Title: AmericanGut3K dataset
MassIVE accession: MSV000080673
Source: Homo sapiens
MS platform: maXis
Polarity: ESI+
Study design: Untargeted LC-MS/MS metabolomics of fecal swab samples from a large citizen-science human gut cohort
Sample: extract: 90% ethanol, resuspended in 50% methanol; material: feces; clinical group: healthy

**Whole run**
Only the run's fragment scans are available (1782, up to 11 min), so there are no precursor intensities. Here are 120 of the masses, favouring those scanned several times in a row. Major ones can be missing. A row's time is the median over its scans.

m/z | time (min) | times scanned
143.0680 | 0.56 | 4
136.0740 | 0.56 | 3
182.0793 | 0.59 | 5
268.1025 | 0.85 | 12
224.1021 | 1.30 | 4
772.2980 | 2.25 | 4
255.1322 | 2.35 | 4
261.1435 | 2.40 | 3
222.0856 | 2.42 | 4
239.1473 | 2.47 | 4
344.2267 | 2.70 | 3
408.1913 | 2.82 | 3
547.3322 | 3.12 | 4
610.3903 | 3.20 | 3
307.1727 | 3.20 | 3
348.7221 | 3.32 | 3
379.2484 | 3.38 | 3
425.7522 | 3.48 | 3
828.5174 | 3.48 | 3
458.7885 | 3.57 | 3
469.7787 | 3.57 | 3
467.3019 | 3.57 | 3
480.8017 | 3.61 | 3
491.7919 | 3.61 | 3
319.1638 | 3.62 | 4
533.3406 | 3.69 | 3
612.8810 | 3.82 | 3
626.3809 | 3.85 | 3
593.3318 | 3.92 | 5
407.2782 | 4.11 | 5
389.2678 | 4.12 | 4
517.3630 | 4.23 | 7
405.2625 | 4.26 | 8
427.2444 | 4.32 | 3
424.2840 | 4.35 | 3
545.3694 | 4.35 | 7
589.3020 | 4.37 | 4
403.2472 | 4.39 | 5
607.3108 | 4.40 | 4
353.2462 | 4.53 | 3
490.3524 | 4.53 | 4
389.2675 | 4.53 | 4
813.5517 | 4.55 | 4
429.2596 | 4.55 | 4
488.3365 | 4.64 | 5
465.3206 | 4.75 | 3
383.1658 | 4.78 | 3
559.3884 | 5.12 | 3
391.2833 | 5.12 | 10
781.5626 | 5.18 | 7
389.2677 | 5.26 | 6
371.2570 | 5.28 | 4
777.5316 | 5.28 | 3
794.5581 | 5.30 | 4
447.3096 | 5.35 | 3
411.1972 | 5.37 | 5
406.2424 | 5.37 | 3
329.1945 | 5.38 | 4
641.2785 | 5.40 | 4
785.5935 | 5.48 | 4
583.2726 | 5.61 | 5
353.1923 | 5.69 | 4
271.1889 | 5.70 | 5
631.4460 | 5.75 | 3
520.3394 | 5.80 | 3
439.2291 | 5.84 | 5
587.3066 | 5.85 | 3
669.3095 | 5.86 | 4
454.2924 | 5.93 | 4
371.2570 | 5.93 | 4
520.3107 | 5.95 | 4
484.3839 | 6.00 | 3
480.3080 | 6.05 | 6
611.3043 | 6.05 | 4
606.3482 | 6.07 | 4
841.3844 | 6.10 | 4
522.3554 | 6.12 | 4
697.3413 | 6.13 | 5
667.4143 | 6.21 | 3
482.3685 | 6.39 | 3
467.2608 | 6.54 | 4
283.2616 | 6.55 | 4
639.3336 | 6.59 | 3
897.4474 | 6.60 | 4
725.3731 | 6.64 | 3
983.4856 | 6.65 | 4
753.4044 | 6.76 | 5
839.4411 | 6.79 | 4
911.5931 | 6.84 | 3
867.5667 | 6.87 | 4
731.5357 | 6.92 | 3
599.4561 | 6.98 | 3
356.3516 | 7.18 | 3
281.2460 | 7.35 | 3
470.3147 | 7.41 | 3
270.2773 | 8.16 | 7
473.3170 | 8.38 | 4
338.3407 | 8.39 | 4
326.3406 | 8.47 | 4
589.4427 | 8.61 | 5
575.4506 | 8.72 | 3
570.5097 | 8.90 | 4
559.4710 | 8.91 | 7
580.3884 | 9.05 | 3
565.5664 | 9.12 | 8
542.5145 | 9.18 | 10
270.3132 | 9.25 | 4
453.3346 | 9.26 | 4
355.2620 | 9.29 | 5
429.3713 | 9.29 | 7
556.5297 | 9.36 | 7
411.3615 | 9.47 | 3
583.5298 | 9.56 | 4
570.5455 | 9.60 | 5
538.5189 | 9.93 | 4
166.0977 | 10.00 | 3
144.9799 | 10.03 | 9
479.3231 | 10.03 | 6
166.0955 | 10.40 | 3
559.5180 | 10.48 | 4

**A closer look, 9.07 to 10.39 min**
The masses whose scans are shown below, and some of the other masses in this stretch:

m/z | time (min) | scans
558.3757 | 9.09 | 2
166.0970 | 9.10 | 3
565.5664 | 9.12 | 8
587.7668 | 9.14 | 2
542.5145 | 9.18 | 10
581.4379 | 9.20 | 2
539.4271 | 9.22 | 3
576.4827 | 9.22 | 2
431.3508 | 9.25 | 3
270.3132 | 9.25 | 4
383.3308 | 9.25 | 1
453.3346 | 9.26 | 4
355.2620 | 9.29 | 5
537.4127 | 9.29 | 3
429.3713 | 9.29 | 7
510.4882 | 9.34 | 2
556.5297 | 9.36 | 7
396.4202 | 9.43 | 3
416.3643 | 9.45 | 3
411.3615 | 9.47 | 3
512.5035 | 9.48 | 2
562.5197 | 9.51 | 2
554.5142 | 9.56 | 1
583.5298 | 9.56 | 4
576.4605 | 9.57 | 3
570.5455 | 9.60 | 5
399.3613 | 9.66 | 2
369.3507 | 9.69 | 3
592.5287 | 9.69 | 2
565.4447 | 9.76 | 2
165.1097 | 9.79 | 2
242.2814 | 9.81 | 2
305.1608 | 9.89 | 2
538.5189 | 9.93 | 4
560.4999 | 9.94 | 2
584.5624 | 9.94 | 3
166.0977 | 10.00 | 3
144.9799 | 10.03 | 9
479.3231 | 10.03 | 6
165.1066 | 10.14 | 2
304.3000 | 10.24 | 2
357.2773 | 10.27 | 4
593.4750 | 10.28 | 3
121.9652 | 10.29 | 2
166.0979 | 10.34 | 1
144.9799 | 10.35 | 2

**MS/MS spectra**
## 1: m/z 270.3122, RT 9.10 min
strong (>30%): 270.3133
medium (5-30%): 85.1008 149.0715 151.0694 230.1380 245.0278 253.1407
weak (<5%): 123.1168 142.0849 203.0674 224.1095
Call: Composition C18H40N+; not identified further. A better scan would help confirm this.

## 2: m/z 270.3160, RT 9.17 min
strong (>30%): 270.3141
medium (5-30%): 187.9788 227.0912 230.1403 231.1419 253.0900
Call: Ion formula probably C18H40N+.

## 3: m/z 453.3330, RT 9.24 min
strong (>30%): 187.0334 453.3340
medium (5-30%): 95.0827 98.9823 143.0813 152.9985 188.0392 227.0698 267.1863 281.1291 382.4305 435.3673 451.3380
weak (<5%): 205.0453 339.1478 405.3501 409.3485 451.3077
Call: Composition C30H45O3+; not identified further. A better scan would help confirm this. Much of the strong signal is not assigned to this ion.

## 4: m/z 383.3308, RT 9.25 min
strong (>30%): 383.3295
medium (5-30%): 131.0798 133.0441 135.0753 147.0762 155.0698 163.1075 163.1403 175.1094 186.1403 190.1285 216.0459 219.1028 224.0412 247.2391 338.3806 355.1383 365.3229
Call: Ion formula probably C27H43O+. A better scan would help confirm this.

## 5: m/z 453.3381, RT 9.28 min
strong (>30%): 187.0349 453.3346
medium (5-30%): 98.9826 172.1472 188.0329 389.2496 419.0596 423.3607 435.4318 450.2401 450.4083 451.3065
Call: Composition C30H45O3+; not identified further. A better scan would help confirm this.

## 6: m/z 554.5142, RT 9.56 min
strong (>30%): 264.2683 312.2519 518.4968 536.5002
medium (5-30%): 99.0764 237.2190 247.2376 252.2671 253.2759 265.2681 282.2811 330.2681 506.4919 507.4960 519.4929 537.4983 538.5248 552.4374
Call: C34H68NO4+; most likely C34H67NO4 as [M+H]+. No structure assigned. Confidence 0.95. Class: Sphingolipids.
Peak assignments:
  536.5002 = C34H66NO3+ (H2O lost)
  506.4919 = C33H64NO2+ (CH4O2 lost)
  312.2519 = C18H34NO3+
  264.2683 = C18H34N+
  252.2671 = C17H34N+
  247.2376 = C18H31+
  237.2190 = C16H29O+

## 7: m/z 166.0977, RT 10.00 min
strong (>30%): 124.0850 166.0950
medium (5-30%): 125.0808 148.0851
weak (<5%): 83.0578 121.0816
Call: Ion formula probably C8H12N3O+. A better scan would help confirm this. Confidence 0.74.
Peak assignments:
  166.0950 = precursor
  148.0851 = C8H10N3+ (H2O lost)
  124.0850 = C6H10N3+ (C2H2O lost)

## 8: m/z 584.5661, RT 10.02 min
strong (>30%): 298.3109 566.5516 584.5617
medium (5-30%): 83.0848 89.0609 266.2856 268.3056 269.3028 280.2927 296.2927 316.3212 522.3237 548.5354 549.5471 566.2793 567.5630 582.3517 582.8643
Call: Composition C36H74NO4+; not identified further. A better scan would help confirm this.

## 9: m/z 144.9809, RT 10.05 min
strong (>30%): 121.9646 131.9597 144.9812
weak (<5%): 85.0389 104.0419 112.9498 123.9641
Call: Composition C2H7ClO3P+; not identified further. A better scan would help confirm this. Much of the strong signal is not assigned to this ion.

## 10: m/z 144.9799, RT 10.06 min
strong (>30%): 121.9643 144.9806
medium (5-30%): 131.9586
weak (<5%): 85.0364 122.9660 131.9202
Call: Composition C2H7ClO3P+; not identified further. A better scan would help confirm this. Much of the strong signal is not assigned to this ion.

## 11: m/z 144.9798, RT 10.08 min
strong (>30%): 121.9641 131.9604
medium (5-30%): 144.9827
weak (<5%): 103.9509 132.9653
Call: Ion formula probably C2H7ClO3P+. A better scan would help confirm this. Much of the strong signal is not assigned to this ion.

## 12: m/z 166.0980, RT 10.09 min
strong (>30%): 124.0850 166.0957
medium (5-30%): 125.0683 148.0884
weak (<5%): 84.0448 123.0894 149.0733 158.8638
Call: C8H12N3O+; most likely C8H11N3O as [M+H]+. No structure assigned. Confidence 0.82.
Peak assignments:
  166.0957 = precursor
  125.0683 = C6H9N2O+ (C2H3N lost)
  124.0850 = C6H10N3+ (C2H2O lost)
  123.0894 = C7H11N2+ (HNCO lost)
  84.0448 = C4H6NO+ (C4H6N2 lost)
Ranked candidates for C8H11N3O [M+H]+:
  CC(=O)Nc1ccc(C)c(N)n1 (in silico), p=0.08
  N-(2,4-diaminophenyl)acetamide, CC(=O)Nc1ccc(N)cc1N, p=0.08
  CC(=O)Nc1nc(N)ccc1C (in silico), p=0.04
  CC(=O)Nc1cc(C)cc(N)n1 (in silico), p=0.04
  something else, p=0.76

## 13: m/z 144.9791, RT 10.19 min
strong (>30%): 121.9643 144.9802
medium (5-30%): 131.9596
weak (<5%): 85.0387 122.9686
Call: Reads as inorganic or metal-containing ion. A better scan would help confirm this. Confidence 0.74.

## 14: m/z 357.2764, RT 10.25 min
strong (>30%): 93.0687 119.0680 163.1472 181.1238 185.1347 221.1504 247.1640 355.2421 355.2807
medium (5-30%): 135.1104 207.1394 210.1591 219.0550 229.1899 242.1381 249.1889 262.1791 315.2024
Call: Low-mass fragments fit 163.1472 C12H19+, 135.1104 C5H15N2O2+, 119.0680 C5H11O3+.

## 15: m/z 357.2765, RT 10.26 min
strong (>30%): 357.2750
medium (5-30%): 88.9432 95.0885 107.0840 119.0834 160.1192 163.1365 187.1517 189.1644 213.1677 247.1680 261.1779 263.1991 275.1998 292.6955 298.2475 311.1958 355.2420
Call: Composition C24H37O2+; not identified further. A better scan would help confirm this.

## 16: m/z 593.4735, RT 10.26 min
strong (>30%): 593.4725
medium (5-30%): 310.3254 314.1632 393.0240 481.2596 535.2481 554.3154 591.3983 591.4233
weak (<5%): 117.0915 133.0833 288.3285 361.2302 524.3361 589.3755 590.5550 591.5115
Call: Ion formula probably C36H65O6+. A better scan would help confirm this.

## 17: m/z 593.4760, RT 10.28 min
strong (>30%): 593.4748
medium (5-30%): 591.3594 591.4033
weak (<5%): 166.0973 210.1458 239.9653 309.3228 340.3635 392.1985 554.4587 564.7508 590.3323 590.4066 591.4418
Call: Ion formula probably C36H65O6+. A better scan would help confirm this.

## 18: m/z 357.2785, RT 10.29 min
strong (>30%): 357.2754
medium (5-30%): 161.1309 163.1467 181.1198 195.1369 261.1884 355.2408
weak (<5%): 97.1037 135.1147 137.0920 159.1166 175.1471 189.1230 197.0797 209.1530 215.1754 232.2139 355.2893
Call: Composition C24H37O2+; not identified further. A better scan would help confirm this.

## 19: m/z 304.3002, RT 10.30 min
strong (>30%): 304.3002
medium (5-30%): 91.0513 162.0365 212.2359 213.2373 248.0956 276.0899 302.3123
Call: Ion formula probably C21H38N+. A better scan would help confirm this.

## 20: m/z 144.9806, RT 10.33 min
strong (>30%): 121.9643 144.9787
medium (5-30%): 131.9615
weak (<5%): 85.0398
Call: Reads as inorganic or metal-containing ion. Confidence 0.80.

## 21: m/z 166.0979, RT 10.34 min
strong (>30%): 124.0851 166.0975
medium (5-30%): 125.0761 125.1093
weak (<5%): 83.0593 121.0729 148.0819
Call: C8H12N3O+; most likely C8H11N3O as [M+H]+. No structure assigned. A better scan would help confirm this. Confidence 0.81.
Peak assignments:
  166.0975 = precursor
  124.0851 = C6H10N3+ (C2H2O lost)
  83.0593 = C4H7N2+ (C4H5NO lost)
Ranked candidates for C8H11N3O [M+H]+:
  N-(2,5-dimethylpyrimidin-4-yl)acetamide, CC(=O)Nc1nc(C)ncc1C (in silico), p=0.07
  CC(=O)Nc1cnc(C)nc1C (in silico), p=0.03
  CC(=O)Nc1nc(C)cnc1C (in silico), p=0.03
  something else, p=0.87

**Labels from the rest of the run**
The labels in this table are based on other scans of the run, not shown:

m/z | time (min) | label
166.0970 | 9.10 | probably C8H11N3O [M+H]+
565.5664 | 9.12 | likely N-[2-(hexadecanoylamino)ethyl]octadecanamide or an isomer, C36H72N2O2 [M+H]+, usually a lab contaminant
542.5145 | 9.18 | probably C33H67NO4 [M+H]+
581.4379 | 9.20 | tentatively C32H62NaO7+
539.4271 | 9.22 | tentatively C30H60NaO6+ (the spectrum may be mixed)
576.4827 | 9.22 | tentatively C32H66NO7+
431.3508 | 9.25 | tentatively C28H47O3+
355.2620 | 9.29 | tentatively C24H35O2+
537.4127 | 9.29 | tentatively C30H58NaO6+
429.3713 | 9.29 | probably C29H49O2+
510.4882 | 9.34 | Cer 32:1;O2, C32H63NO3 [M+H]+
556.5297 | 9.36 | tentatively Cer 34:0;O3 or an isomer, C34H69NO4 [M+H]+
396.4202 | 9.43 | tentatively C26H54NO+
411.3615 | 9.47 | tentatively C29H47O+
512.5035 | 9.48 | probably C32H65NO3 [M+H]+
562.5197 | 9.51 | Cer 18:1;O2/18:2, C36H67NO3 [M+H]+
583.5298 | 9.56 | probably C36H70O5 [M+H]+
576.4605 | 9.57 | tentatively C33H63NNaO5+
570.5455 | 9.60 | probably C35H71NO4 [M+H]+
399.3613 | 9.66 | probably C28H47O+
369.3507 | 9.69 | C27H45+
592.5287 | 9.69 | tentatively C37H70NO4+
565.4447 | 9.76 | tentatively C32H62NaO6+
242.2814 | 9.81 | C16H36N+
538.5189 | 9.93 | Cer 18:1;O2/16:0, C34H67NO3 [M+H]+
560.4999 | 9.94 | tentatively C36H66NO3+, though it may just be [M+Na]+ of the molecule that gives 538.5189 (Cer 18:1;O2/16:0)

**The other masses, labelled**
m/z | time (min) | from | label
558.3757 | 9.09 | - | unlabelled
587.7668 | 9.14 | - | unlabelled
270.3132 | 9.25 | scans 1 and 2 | probably C18H40N+
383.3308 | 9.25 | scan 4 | tentatively C27H43O+
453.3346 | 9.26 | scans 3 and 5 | probably C30H45O3+ (the spectrum may be mixed)
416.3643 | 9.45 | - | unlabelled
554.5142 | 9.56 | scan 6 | probably C34H67NO4 [M+H]+
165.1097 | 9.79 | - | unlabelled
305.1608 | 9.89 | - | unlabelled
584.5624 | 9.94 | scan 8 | probably C36H74NO4+
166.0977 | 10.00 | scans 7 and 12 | probably C8H11N3O [M+H]+
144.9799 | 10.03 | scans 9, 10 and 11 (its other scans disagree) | probably C2H7ClO3P+ (the spectrum may be mixed)
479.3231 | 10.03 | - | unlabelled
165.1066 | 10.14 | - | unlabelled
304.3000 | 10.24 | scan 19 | tentatively C21H38N+
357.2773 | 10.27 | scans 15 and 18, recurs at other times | probably C24H37O2+ (perhaps background, or a peak's tail)
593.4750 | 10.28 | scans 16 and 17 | tentatively C36H65O6+
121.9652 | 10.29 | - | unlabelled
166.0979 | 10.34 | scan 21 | probably C8H11N3O [M+H]+
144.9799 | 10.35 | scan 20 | probably an inorganic or metal-containing ion